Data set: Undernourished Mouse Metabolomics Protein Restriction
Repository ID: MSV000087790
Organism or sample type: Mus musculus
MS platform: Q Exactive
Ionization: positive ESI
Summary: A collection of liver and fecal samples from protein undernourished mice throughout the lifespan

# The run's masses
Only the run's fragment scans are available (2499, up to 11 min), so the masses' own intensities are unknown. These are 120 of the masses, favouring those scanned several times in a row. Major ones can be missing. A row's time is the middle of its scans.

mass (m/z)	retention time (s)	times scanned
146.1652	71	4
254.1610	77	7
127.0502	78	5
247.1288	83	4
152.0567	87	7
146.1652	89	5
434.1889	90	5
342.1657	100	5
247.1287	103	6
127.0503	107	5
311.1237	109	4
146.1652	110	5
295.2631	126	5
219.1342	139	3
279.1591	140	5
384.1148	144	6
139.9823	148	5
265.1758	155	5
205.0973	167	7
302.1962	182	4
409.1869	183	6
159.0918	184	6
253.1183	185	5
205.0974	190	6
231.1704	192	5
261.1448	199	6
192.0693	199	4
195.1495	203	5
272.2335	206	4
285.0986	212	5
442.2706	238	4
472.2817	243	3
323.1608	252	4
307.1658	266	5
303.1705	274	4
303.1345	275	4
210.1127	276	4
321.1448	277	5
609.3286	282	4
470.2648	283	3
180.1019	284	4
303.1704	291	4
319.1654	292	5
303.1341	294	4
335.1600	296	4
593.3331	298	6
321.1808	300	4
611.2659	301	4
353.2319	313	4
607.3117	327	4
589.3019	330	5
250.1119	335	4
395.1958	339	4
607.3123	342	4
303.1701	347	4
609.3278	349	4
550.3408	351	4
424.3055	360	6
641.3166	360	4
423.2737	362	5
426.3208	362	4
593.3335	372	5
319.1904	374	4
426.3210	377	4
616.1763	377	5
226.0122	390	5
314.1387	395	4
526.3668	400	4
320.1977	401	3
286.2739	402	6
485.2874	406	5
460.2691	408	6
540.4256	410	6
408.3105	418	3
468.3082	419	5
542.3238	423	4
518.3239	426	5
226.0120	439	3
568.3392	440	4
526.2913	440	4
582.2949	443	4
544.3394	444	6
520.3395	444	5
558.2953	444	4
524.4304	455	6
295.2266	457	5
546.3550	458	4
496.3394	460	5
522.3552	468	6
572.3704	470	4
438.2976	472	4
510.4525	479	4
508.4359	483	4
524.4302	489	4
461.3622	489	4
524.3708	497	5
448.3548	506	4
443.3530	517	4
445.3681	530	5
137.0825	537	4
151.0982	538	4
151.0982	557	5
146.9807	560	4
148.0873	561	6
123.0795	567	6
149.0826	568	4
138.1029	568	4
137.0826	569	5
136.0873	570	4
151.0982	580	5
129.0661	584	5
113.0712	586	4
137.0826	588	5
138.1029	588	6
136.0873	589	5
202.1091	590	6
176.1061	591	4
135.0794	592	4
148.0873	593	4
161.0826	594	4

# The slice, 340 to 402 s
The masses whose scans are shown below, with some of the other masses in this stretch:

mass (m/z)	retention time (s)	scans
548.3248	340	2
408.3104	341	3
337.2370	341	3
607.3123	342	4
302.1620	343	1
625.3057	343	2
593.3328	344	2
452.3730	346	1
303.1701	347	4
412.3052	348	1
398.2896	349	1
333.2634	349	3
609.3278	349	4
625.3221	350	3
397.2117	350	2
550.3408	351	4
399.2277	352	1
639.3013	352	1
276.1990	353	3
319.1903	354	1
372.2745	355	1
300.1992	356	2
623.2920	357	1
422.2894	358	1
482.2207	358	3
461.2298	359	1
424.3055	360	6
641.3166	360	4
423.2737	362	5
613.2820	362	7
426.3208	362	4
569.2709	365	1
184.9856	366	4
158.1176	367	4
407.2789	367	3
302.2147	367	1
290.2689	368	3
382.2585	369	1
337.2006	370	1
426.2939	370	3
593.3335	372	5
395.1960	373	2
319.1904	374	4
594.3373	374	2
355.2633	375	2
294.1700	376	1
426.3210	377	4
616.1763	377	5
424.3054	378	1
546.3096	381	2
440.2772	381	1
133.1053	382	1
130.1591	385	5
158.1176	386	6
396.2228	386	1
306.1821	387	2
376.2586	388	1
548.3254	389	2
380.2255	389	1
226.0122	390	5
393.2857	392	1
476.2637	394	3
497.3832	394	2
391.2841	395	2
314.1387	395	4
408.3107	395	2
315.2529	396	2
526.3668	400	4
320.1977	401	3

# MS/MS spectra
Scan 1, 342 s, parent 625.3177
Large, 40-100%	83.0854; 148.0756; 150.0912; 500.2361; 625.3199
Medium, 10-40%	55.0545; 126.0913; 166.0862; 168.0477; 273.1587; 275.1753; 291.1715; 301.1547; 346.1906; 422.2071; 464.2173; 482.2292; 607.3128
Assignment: By mass alone: 83.0854 C6H11+, 55.0545 C4H7+. Formula: undetermined. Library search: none.

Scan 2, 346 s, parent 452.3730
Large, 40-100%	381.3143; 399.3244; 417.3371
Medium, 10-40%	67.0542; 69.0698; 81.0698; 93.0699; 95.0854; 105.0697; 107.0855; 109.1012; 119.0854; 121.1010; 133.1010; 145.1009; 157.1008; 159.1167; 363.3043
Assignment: Likely formula C27H46O4 ([M+NH4]+, ion C27H50NO4+). (p = 0.95).
Peaks:
67.0542 C5H7+
69.0698 C5H9+
81.0698 C6H9+
93.0699 C7H9+
95.0854 C7H11+
105.0697 C8H9+
107.0855 C8H11+
109.1012 C8H13+
119.0854 C9H11+
121.1010 C9H13+
133.1010 C10H13+
145.1009 C11H13+
157.1008 C12H13+
159.1167 C12H15+
363.3043 C27H39+
381.3143 C27H41O+
399.3244 C27H43O2+ (loss of 2 H2O + NH3)
417.3371 C27H45O3+ (loss of H2O + NH3)
Ranked candidates for C27H46O4 [M+NH4]+:
3alpha,7alpha,12alpha-trihydroxy-5beta-cholestan-26-al, CC(C=O)CCCC(C)C1CCC2C3C(O)CC4CC(O)CCC4(C)C3CC(O)C12C 12%
5-Cholestene-3beta,7alpha,12alpha,25-tetrol, CC(CCCC(C)(C)O)C1CCC2C3C(O)C=C4CC(O)CCC4(C)C3CC(O)C12C 4%
CC(CCC(O)C(C)(C)O)C1CCC2C3C(O)CC4CC(=O)CCC4(C)C3CCC12C 3%
something else 81%

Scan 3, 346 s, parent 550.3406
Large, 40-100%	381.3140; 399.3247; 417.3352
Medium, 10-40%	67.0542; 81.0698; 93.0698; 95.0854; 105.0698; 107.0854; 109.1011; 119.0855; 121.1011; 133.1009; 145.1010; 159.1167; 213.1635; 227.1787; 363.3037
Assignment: The ion is C27H52NO8S+. (p = 0.99).
Peaks:
67.0542 C5H7+
81.0698 C6H9+
93.0698 C7H9+
95.0854 C7H11+
105.0698 C8H9+
107.0854 C8H11+
109.1011 C8H13+
119.0855 C9H11+
121.1011 C9H13+
133.1009 C10H13+
145.1010 C11H13+
159.1167 C12H15+
213.1635 C16H21+
227.1787 C17H23+

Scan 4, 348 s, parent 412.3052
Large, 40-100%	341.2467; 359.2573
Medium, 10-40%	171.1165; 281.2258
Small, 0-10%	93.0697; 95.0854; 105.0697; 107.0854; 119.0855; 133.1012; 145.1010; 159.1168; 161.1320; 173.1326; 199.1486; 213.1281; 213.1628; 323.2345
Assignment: [M+NH4]+ of C23H38O5; best candidate, uncertain: Norcholic acid, CC(CC(=O)O)C1CCC2C3C(O)CC4CC(O)CCC4(C)C3CC(O)C12C. (p = 0.52). Class: Steroids and steroid derivatives.
Peaks:
93.0697 C7H9+
95.0854 C7H11+
105.0697 C8H9+
107.0854 C8H11+
119.0855 C9H11+
133.1012 C10H13+
145.1010 C11H13+
159.1168 C12H15+
161.1320 C12H17+
171.1165 C13H15+
173.1326 C13H17+
199.1486 C15H19+
213.1281 C15H17O+
213.1628 C16H21+
281.2258 C21H29+
341.2467 C23H33O2+
359.2573 C23H35O3+ (loss of 2 H2O + NH3)
Ranked candidates for C23H38O5 [M+NH4]+:
Norcholic acid, CC(CC(=O)O)C1CCC2C3C(O)CC4CC(O)CCC4(C)C3CC(O)C12C 52%
CC(CCC(=O)O)C1CCC2C1C(O)CC1C2C(O)CC2CC(O)CCC21C 8%
CC(CCC(=O)O)C1CCC2C3C(O)CC4CC(O)CCC4C3CC(O)C12C 5%
Noravicholic acid, CC(CC(=O)O)C1C(O)CC2C3C(O)CC4CC(O)CCC4(C)C3CCC21C 4%
CC(CCC(=O)O)C1C(O)CC2C1CCC1C2C(O)CC2CC(O)CCC21C 4%
something else 27%

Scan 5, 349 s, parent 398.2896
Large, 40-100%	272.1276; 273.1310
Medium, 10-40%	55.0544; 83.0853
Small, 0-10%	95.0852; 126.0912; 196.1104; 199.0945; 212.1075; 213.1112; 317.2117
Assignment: The ion is C22H40NO5+. A better scan would help confirm this. Some main peaks are unassigned, so the spectrum may be mixed.

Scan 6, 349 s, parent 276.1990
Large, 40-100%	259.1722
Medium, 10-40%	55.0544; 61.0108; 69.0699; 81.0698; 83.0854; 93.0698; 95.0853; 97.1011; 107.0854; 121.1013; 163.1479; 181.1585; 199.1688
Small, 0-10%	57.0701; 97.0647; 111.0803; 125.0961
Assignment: Best ion formula, uncertain: C14H30NO2S+. A better scan would help confirm this. (p = 0.74).
Peaks:
55.0544 C4H7+
57.0701 C4H9+
61.0108 C2H5S+
69.0699 C5H9+
81.0698 C6H9+
83.0854 C6H11+ (loss of C8H19NO2S)
93.0698 C7H9+
95.0853 C7H11+
97.0647 C6H9O+
97.1011 C7H13+ (loss of C7H17NO2S)
107.0854 C8H11+
111.0803 C7H11O+
121.1013 C9H13+
125.0961 C8H13O+
163.1479 C12H19+
181.1585 C12H21O+
199.1688 C12H23O2+ (loss of C2H7NS)
259.1722 C14H27O2S+ (loss of NH3)
Ranked candidates for C14H26O2S [M+NH4]+:
CCCCCCCCCC1CC(=O)OCCS1 (in silico) 10%
something else 90%

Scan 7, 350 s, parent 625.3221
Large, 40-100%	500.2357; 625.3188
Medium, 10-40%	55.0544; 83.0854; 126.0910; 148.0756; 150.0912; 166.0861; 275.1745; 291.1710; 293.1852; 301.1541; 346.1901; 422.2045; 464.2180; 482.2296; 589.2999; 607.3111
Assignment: Likely formula C33H44N4O8 ([M+H]+, ion C33H45N4O8+). A better scan would help confirm this. (p = 0.79).
Peaks:
55.0544 C4H7+
83.0854 C6H11+
126.0910 C7H12NO+
148.0756 C9H10NO+
150.0912 C9H12NO+
166.0861 C9H12NO2+
275.1745 C16H23N2O2+
291.1710 C16H23N2O3+
293.1852 C16H25N2O3+
301.1541 C17H21N2O3+
346.1901 C22H24N3O+
464.2180 C26H30N3O5+ (loss of C7H15NO3)
500.2357 C26H34N3O7+ (loss of C7H11NO)
589.2999 C33H41N4O6+ (loss of 2 H2O)
607.3111 C33H43N4O7+ (loss of H2O)
625.3188 C33H45N4O8+ precursor

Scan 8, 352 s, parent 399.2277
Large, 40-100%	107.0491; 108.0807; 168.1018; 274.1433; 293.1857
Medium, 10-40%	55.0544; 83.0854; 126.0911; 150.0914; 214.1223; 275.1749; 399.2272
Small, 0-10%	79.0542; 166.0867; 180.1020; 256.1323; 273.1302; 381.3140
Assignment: Likely formula C23H30N2O4 ([M+H]+, ion C23H31N2O4+). (p = 0.81).
Peaks:
55.0544 C4H7+
79.0542 C6H7+
83.0854 C6H11+
107.0491 C7H7O+
108.0807 C7H10N+
126.0911 C7H12NO+
150.0914 C9H12NO+
166.0867 C9H12NO2+
168.1018 C9H14NO2+
180.1020 C10H14NO2+
214.1223 C14H16NO+ (loss of C9H15NO3)
256.1323 C16H18NO2+ (loss of C7H13NO2)
274.1433 C16H20NO3+ (loss of C7H11NO)
275.1749 C16H23N2O2+ (loss of C7H8O2)
293.1857 C16H25N2O3+ (loss of C7H6O)
399.2272 C23H31N2O4+ precursor

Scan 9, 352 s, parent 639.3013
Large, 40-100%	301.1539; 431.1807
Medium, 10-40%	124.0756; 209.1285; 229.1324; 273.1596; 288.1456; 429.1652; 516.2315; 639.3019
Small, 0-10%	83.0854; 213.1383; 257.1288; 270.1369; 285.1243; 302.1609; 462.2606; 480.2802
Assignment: By mass alone: 83.0854 C6H11+. Formula: undetermined. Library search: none.

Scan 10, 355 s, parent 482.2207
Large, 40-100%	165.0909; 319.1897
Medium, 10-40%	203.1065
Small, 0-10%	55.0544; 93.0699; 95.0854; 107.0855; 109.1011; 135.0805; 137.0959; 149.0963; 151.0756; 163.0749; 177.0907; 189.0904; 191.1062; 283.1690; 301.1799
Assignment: By mass alone: 149.0963 C10H13O+, 135.0805 C9H11O+, 109.1011 C8H13+, 107.0855 C8H11+, 93.0699 C7H9+. Tentative formulas, best first: C24H36NO7S+ 0.48. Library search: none.

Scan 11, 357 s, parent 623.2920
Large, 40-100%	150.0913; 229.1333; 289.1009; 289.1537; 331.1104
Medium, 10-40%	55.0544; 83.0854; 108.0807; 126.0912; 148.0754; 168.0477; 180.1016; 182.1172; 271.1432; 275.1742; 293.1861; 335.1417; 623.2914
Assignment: Best ion formula, uncertain: C33H43N4O6S+. (p = 0.65).
Peaks:
55.0544 C4H7+
83.0854 C6H11+
108.0807 C7H10N+
126.0912 C7H12NO+
148.0754 C9H10NO+
150.0913 C9H12NO+
168.0477 C8H10NOS+
180.1016 C10H14NO2+
182.1172 C10H16NO2+
229.1333 C14H17N2O+
275.1742 C16H23N2O2+
289.1537 C16H21N2O3+
293.1861 C16H25N2O3+
623.2914 C33H43N4O6S+ precursor

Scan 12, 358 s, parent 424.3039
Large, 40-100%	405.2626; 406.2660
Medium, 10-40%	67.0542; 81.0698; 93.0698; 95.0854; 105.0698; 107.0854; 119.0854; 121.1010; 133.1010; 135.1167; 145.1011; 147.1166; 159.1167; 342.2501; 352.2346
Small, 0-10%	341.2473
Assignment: Likely formula C24H38O5 ([M+NH4]+, ion C24H42NO5+). (p = 0.95).
Peaks:
67.0542 C5H7+
81.0698 C6H9+
93.0698 C7H9+
95.0854 C7H11+
105.0698 C8H9+
107.0854 C8H11+
119.0854 C9H11+
121.1010 C9H13+
133.1010 C10H13+
135.1167 C10H15+
145.1011 C11H13+
147.1166 C11H15+
159.1167 C12H15+
341.2473 C23H33O2+
Ranked candidates for C24H38O5 [M+NH4]+:
3-Dehydrocholic acid, CC(CCC(=O)O)C1CCC2C3C(O)CC4CC(=O)CCC4(C)C3CC(O)C12C 16%
something else 84%

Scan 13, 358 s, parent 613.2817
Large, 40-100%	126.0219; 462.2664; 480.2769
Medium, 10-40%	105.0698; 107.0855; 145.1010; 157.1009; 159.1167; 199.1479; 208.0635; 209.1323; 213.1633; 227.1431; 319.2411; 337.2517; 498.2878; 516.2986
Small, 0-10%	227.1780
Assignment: [M+NH4]+ of C26H45NO10S2; a weak lead is 3-Sulfocholyltaurine, CC(CCC(=O)NCCS(=O)(=O)O)C1CCC2C3C(O)CC4CC(OS(=O)(=O)O)CCC4(C)C3CC(O)C12C or something close to it. (p = 0.52). Class: Steroids and steroid derivatives.
Peaks:
105.0698 C8H9+
107.0855 C8H11+
126.0219 C2H8NO3S+
145.1010 C11H13+
157.1009 C12H13+
159.1167 C12H15+
199.1479 C15H19+
208.0635 C7H14NO4S+
213.1633 C16H21+
227.1431 C16H19O+
227.1780 C17H23+
516.2986 C26H46NO7S+ (loss of H3NO3S)
Ranked candidates for C26H45NO10S2 [M+NH4]+:
3-Sulfocholyltaurine, CC(CCC(=O)NCCS(=O)(=O)O)C1CCC2C3C(O)CC4CC(OS(=O)(=O)O)CCC4(C)C3CC(O)C12C 26%
CC(CCC(=O)NCCS(=O)(=O)O)C1CCC2C3C(OS(=O)(=O)O)CC4CC(O)CCC4(C)C3CC(O)C12C 16%
something else 58%

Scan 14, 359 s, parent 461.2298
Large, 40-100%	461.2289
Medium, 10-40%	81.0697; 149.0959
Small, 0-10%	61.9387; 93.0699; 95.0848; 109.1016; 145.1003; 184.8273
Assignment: Likely formula C24H38O6 ([M+K]+, ion C24H38KO6+). Another ion of the same compound would help confirm this. (p = 0.84).
Peaks:
81.0697 C6H9+
93.0699 C7H9+
95.0848 C7H11+
109.1016 C8H13+
145.1003 C11H13+
149.0959 C10H13O+
461.2289 C24H38KO6+ precursor

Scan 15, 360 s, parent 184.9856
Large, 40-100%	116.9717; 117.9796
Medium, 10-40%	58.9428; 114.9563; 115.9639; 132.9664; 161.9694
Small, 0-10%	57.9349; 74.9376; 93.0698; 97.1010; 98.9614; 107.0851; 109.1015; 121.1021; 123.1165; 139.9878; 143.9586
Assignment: Reads as inorganic or metal-containing ion. (p = 0.80)

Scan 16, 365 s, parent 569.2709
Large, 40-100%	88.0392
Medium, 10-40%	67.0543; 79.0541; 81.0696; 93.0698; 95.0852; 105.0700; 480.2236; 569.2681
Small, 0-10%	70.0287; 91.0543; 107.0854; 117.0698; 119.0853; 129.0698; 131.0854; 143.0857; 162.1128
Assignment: Likely formula C28H44N2O6S2 ([M+H]+, ion C28H45N2O6S2+). (p = 0.77).
Peaks:
67.0543 C5H7+
70.0287 C3H4NO+
79.0541 C6H7+
81.0696 C6H9+
88.0392 C3H6NO2+
91.0543 C7H7+
93.0698 C7H9+
95.0852 C7H11+
105.0700 C8H9+
107.0854 C8H11+
117.0698 C9H9+
119.0853 C9H11+
129.0698 C10H9+
131.0854 C10H11+
143.0857 C11H11+
162.1128 C7H16NO3+
480.2236 C25H38NO4S2+ (loss of C3H7NO2)
569.2681 C28H45N2O6S2+ precursor

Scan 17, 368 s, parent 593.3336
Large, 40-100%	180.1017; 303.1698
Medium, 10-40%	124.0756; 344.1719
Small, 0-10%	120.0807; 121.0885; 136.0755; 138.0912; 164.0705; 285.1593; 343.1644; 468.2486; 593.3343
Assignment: Likely Urobilinogen, CCC1=C(C)C(Cc2[nH]c(Cc3[nH]c(CC4NC(=O)C(C)=C4CC)c(C)c3CCC(=O)O)c(CCC(=O)O)c2C)NC1=O (C33H44N4O6, [M+H]+). (p = 0.71).
Peaks:
120.0807 C8H10N+
124.0756 C7H10NO+
136.0755 C8H10NO+
138.0912 C8H12NO+
164.0705 C9H10NO2+
180.1017 C10H14NO2+
285.1593 C17H21N2O2+
303.1698 C17H23N2O3+
343.1644 C19H23N2O4+
344.1719 C19H24N2O4+•
468.2486 C26H34N3O5+ (loss of C7H11NO)
593.3343 C33H45N4O6+ precursor
Ranked candidates for C33H44N4O6 [M+H]+:
Urobilinogen, CCC1=C(C)C(Cc2[nH]c(Cc3[nH]c(CC4NC(=O)C(C)=C4CC)c(C)c3CCC(=O)O)c(CCC(=O)O)c2C)NC1=O 71%
CCC1=C(C)C(Cc2[nH]c(Cc3[nH]c(CC4NC(=O)C(CC)=C4C)c(C)c3CCC(=O)O)c(CCC(=O)O)c2C)NC1=O 6%
something else 23%

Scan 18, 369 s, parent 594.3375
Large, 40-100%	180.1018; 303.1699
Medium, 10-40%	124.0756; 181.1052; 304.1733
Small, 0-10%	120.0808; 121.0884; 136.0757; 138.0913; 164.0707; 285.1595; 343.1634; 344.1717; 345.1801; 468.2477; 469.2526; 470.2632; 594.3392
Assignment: Best ion formula, uncertain: C33H45N4O6+. What was isolated is the M+1 isotope of that ion. (p = 0.70)

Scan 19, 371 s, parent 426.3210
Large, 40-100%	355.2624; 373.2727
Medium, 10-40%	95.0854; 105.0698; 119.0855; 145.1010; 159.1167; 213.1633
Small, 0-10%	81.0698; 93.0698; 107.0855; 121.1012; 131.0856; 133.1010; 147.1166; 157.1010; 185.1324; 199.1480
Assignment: Neutral formula C24H40O5 ([M+NH4]+); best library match cholic acid, SMILES CC(CCC(=O)O)C1CCC2C3C(O)CC4CC(O)CCC4(C)C3CC(O)C12C.
Peaks:
81.0698 C6H9+
93.0698 C7H9+
95.0854 C7H11+
105.0698 C8H9+
107.0855 C8H11+
119.0855 C9H11+
121.1012 C9H13+
131.0856 C10H11+
133.1010 C10H13+
145.1010 C11H13+
147.1166 C11H15+
157.1010 C12H13+
159.1167 C12H15+
185.1324 C14H17+
199.1480 C15H19+
213.1633 C16H21+
355.2624 C24H35O2+
373.2727 C24H37O3+ (loss of 2 H2O + NH3)

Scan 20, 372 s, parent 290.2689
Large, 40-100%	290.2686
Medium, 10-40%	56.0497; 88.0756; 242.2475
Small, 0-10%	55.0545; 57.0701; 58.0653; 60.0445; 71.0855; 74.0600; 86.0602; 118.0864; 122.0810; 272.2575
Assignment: The ion is C16H36NO3+. (p = 0.99).
Peaks:
56.0497 C3H6N+
57.0701 C4H9+
58.0653 C3H8N+
60.0445 C2H6NO+
71.0855 C5H11+
74.0600 C3H8NO+
86.0602 C4H8NO+
88.0756 C4H10NO+
118.0864 C5H12NO2+ (loss of C11H24O)
122.0810 C4H12NO3+ (loss of C12H24)
242.2475 C15H32NO+ (loss of CH4O2)
290.2686 C16H36NO3+ precursor

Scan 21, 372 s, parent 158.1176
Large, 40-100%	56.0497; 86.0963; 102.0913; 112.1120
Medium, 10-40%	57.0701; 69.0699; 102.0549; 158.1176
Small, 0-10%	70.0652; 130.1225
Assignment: Likely formula C8H15NO2 ([M+H]+, ion C8H16NO2+). (p = 0.92).
Peaks:
56.0497 C3H6N+ (loss of C5H10O2)
57.0701 C4H9+ (loss of C4H7NO2)
69.0699 C5H9+ (loss of C3H7NO2)
70.0652 C4H8N+ (loss of C4H8O2)
86.0963 C5H12N+ (loss of C3H4O2)
102.0549 C4H8NO2+ (loss of C4H8)
102.0913 C5H12NO+ (loss of C3H4O)
112.1120 C7H14N+ (loss of CH2O2)
130.1225 C7H16NO+ (loss of CO)
158.1176 C8H16NO2+ precursor

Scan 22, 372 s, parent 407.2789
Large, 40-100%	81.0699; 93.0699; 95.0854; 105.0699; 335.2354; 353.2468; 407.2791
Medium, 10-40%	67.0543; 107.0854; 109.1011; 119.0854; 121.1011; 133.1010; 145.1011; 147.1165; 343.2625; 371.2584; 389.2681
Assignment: Likely formula C24H38O5 ([M+H]+, ion C24H39O5+). (p = 0.96).
Peaks:
67.0543 C5H7+
81.0699 C6H9+
93.0699 C7H9+
95.0854 C7H11+
105.0699 C8H9+
107.0854 C8H11+
109.1011 C8H13+
119.0854 C9H11+
121.1011 C9H13+
133.1010 C10H13+
145.1011 C11H13+
147.1165 C11H15+
335.2354 C24H31O+
343.2625 C23H35O2+ (loss of CH2O2 + H2O)
353.2468 C24H33O2+ (loss of 3 H2O)
371.2584 C24H35O3+ (loss of 2 H2O)
389.2681 C24H37O4+ (loss of H2O)
407.2791 C24H39O5+ precursor
Ranked candidates for C24H38O5 [M+H]+:
CC(CCC(=O)O)C1CCC2C3C(=O)C(O)C4CC(O)CCC4(C)C3CCC12C 14%
3alpha,12beta-Dihydroxy-11-oxo-5beta-cholan-24-oic Acid, CC(CCC(=O)O)C1CCC2C3CCC4CC(O)CCC4(C)C3C(=O)C(O)C12C 6%
7-Ketodeoxycholic acid, CC(CCC(=O)O)C1CCC2C3C(=O)CC4CC(O)CCC4(C)C3CC(O)C12C 4%
CC(CCC(=O)O)C1CCC2C3CCC4CC(O)CCC4(C)C3CC(=O)OC12C 4%
something else 72%

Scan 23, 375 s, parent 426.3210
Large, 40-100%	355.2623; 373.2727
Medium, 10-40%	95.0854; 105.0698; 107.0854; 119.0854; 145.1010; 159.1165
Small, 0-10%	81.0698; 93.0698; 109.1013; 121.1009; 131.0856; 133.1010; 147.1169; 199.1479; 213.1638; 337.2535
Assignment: [M+NH4]+ of cholic acid (C24H40O5); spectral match. C1(O)CC2CC(O)CCC2(C)C2CC(O)C3(C)C(C(C)CCC(=O)O)CCC3C12.
Peaks:
81.0698 C6H9+
93.0698 C7H9+
95.0854 C7H11+
105.0698 C8H9+
107.0854 C8H11+
109.1013 C8H13+
119.0854 C9H11+
121.1009 C9H13+
131.0856 C10H11+
133.1010 C10H13+
145.1010 C11H13+
147.1169 C11H15+
159.1165 C12H15+
199.1479 C15H19+
213.1638 C16H21+
337.2535 C24H33O+
355.2623 C24H35O2+
373.2727 C24H37O3+ (loss of 2 H2O + NH3)

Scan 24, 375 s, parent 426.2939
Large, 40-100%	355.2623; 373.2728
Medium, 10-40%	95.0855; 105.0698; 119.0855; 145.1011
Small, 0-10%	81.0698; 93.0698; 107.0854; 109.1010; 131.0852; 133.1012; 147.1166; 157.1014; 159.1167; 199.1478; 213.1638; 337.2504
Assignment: Level 3: related to the [M+NH4]+ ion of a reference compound, CC(=O)NNC1CCC2(C)C(C1)CC(O)C1C2CC(O)C2(C)C(C(C)CCC(=O)O)CCC12, with -C4H8 (-56.0626 Da). So [M+NH4]+ of C22H36N2O5. The formula is firmer than the structure.
Peaks:
81.0698 C6H9+
93.0698 C7H9+
95.0855 C7H11+
105.0698 C8H9+
107.0854 C8H11+
109.1010 C8H13+
119.0855 C9H11+
131.0852 C10H11+
133.1012 C10H13+
145.1011 C11H13+
147.1166 C11H15+
157.1014 C12H13+
159.1167 C12H15+
199.1478 C15H19+
213.1638 C16H21+
355.2623 C22H33N3O+•
373.2728 C22H35N3O2+•

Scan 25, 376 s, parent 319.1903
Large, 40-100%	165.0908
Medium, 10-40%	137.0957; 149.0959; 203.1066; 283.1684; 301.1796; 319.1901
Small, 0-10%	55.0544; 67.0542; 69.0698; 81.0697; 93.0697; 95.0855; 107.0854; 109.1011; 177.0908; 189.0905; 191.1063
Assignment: Likely formula C19H26O4 ([M+H]+, ion C19H27O4+). (p = 0.86).
Peaks:
55.0544 C4H7+
67.0542 C5H7+
69.0698 C5H9+
81.0697 C6H9+
93.0697 C7H9+
95.0855 C7H11+
107.0854 C8H11+
109.1011 C8H13+
137.0957 C9H13O+ (loss of C10H14O3)
149.0959 C10H13O+ (loss of C9H14O3)
165.0908 C10H13O2+ (loss of C9H14O2)
177.0908 C11H13O2+ (loss of C8H14O2)
189.0905 C12H13O2+ (loss of C7H14O2)
191.1063 C12H15O2+ (loss of C7H12O2)
203.1066 C13H15O2+ (loss of C6H12O2)
283.1684 C19H23O2+ (loss of 2 H2O)
301.1796 C19H25O3+ (loss of H2O)
319.1901 C19H27O4+ precursor
Ranked candidates for C19H26O4 [M+H]+:
Cc1c(C)c2c(c(C)c1O)C=CC(C)(CCCC(C)C(=O)O)O2 (in silico) 12%
something else 88%

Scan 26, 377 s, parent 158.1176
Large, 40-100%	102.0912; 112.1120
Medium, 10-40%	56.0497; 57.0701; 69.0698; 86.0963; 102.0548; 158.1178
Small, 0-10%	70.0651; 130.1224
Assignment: Likely formula C8H15NO2 ([M+H]+, ion C8H16NO2+). (p = 0.85).
Peaks:
56.0497 C3H6N+ (loss of C5H10O2)
57.0701 C4H9+ (loss of C4H7NO2)
69.0698 C5H9+ (loss of C3H7NO2)
70.0651 C4H8N+ (loss of C4H8O2)
86.0963 C5H12N+ (loss of C3H4O2)
102.0548 C4H8NO2+ (loss of C4H8)
102.0912 C5H12NO+ (loss of C3H4O)
112.1120 C7H14N+ (loss of CH2O2)
130.1224 C7H16NO+ (loss of CO)
158.1178 C8H16NO2+ precursor
Ranked candidates for C8H15NO2 [M+H]+:
2-(ethenylamino)-4-methylpentanoic acid, C=CNC(CC(C)C)C(=O)O 13%
2-methyl-4-(2-methylpropyl)-1,3-oxazolidin-5-one, CC(C)CC1NC(C)OC1=O 4%
something else 83%

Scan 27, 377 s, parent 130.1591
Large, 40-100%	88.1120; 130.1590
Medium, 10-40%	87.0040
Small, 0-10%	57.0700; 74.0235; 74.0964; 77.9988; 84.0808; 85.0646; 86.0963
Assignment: The ion is C8H20N+. (p = 1.00).
Peaks:
57.0700 C4H9+ (loss of C4H11N)
74.0964 C4H12N+ (loss of C4H8)
88.1120 C5H14N+ (loss of C3H6)
130.1590 C8H20N+ precursor

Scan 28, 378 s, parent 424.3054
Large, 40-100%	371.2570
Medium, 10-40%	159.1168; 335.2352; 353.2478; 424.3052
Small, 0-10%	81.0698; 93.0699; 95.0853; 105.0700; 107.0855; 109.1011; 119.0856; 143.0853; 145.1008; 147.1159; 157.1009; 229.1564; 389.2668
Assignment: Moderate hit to 3-Dehydrocholic acid, CC(CCC(=O)O)C1CCC2C3C(O)CC4CC(=O)CCC4(C)C3CC(O)C12C; C24H38O5 as [M+NH4]+. The formula is firmer than the structure.
Peaks:
81.0698 C6H9+
93.0699 C7H9+
95.0853 C7H11+
105.0700 C8H9+
107.0855 C8H11+
119.0856 C9H11+
143.0853 C11H11+
145.1008 C11H13+
147.1159 C11H15+
157.1009 C12H13+
159.1168 C12H15+
335.2352 C24H31O+
353.2478 C24H33O2+
371.2570 C24H35O3+ (loss of 2 H2O + NH3)
424.3052 C24H42NO5+ precursor

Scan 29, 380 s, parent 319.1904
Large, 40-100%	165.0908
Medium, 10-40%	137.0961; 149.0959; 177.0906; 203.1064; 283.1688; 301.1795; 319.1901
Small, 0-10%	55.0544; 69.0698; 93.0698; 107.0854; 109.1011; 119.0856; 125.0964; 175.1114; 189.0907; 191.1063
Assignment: The ion is C19H27O4+. (p = 1.00).
Peaks:
55.0544 C4H7+
69.0698 C5H9+
93.0698 C7H9+
107.0854 C8H11+
109.1011 C8H13+
119.0856 C9H11+
125.0964 C8H13O+ (loss of C11H14O3)
137.0961 C9H13O+ (loss of C10H14O3)
149.0959 C10H13O+ (loss of C9H14O3)
165.0908 C10H13O2+ (loss of C9H14O2)
175.1114 C12H15O+ (loss of C7H12O3)
177.0906 C11H13O2+ (loss of C8H14O2)
189.0907 C12H13O2+ (loss of C7H14O2)
191.1063 C12H15O2+ (loss of C7H12O2)
203.1064 C13H15O2+ (loss of C6H12O2)
283.1688 C19H23O2+ (loss of 2 H2O)
301.1795 C19H25O3+ (loss of H2O)
319.1901 C19H27O4+ precursor

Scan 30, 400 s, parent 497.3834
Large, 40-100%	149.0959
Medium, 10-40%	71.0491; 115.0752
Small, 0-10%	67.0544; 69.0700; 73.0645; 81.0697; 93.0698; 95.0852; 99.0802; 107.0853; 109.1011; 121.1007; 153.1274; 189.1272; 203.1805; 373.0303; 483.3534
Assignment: Best ion formula, uncertain: C29H53O6+. (p = 0.59).
Peaks:
69.0700 C5H9+
71.0491 C4H7O+
73.0645 C4H9O+
81.0697 C6H9+
93.0698 C7H9+
95.0852 C7H11+
107.0853 C8H11+
109.1011 C8H13+
115.0752 C6H11O2+
149.0959 C10H13O+
153.1274 C10H17O+
189.1272 C13H17O+

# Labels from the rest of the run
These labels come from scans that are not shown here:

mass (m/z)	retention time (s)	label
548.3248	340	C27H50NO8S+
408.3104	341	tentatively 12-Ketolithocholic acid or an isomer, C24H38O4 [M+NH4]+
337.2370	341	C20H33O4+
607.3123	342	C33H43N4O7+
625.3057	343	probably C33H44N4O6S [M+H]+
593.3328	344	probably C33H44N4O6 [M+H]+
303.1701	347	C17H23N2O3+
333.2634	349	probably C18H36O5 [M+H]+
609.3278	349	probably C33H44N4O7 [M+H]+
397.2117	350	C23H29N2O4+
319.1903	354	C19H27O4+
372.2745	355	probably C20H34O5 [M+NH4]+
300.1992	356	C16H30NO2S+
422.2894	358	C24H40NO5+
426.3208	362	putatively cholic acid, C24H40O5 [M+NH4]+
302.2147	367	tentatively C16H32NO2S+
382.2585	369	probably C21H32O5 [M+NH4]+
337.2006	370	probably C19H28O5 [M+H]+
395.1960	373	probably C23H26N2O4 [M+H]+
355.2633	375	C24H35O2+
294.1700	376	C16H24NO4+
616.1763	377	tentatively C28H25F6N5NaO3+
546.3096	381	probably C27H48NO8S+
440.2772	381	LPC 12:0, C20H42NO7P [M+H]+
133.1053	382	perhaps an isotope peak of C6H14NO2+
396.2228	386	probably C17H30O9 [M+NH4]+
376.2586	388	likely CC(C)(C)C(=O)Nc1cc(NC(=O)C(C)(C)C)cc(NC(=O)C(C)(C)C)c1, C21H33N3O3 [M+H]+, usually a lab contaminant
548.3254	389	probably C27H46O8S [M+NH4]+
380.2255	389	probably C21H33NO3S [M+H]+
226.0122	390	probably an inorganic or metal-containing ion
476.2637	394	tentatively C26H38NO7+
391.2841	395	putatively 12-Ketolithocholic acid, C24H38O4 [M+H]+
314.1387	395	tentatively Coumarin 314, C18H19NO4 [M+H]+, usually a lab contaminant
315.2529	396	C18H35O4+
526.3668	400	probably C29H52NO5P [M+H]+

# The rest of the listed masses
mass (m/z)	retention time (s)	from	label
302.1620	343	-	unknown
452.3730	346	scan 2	probably C27H46O4 [M+NH4]+
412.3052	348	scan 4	tentatively Norcholic acid, C23H38O5 [M+NH4]+
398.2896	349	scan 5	probably C22H40NO5+ (the spectrum may be mixed)
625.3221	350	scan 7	probably C33H44N4O8 [M+H]+
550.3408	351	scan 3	C27H52NO8S+
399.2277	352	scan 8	probably C23H30N2O4 [M+H]+
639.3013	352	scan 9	unknown
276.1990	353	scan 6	tentatively C14H30NO2S+
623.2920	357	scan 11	tentatively C33H43N4O6S+
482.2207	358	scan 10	unknown
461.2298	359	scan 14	probably C24H38O6 [M+K]+
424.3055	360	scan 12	probably C24H38O5 [M+NH4]+
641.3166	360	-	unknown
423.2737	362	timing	probably [M+H]+ of the molecule that gives 461.2298 (C24H38O6)
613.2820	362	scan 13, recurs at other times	tentatively 3-Sulfocholyltaurine or an isomer, C26H45NO10S2 [M+NH4]+ (perhaps background, or a peak's tail)
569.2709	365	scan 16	probably C28H44N2O6S2 [M+H]+
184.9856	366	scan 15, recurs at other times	probably an inorganic or metal-containing ion (perhaps background, or a peak's tail)
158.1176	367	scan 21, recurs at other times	probably C8H15NO2 [M+H]+ (perhaps background, or a peak's tail)
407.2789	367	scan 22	probably C24H38O5 [M+H]+
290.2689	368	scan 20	C16H36NO3+
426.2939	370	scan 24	probably C22H36N2O5 [M+NH4]+
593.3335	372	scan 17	likely Urobilinogen, C33H44N4O6 [M+H]+
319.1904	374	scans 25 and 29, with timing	probably [M+H-H2O]+ of the molecule that gives 337.2006 (C19H28O5)
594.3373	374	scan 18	perhaps an isotope peak of C33H45N4O6+
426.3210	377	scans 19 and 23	putatively cholic acid, C24H40O5 [M+NH4]+
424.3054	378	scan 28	tentatively 3-Dehydrocholic acid or an isomer, C24H38O5 [M+NH4]+
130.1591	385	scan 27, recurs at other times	C8H20N+ (perhaps background, or a peak's tail)
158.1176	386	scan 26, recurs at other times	probably C8H15NO2 [M+H]+ (perhaps background, or a peak's tail)
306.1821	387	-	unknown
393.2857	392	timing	probably [M+NH4]+ of the molecule that gives 376.2586 (C21H33N3O3), usually a lab contaminant
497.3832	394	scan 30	tentatively C29H53O6+
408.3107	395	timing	probably [M+NH4]+ of the molecule that gives 391.2841 (putatively 12-Ketolithocholic acid)
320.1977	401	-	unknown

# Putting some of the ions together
- At 359 s, 2 masses probably come from one molecule, C24H38O6: 461.2298 [M+K]+ and 423.2737 [M+H]+.
- At 370 s, 2 masses probably come from one molecule, C19H28O5: 337.2006 [M+H]+ and 319.1904 [M+H-H2O]+.
- At 388 s, 2 masses probably come from one molecule, likely CC(C)(C)C(=O)Nc1cc(NC(=O)C(C)(C)C)cc(NC(=O)C(C)(C)C)c1 (C21H33N3O3), usually a lab contaminant: 376.2586 [M+H]+ and 393.2857 [M+NH4]+.
- At 395 s, 2 masses probably come from one molecule, putatively 12-Ketolithocholic acid (C24H38O4): 391.2841 [M+H]+ and 408.3107 [M+NH4]+.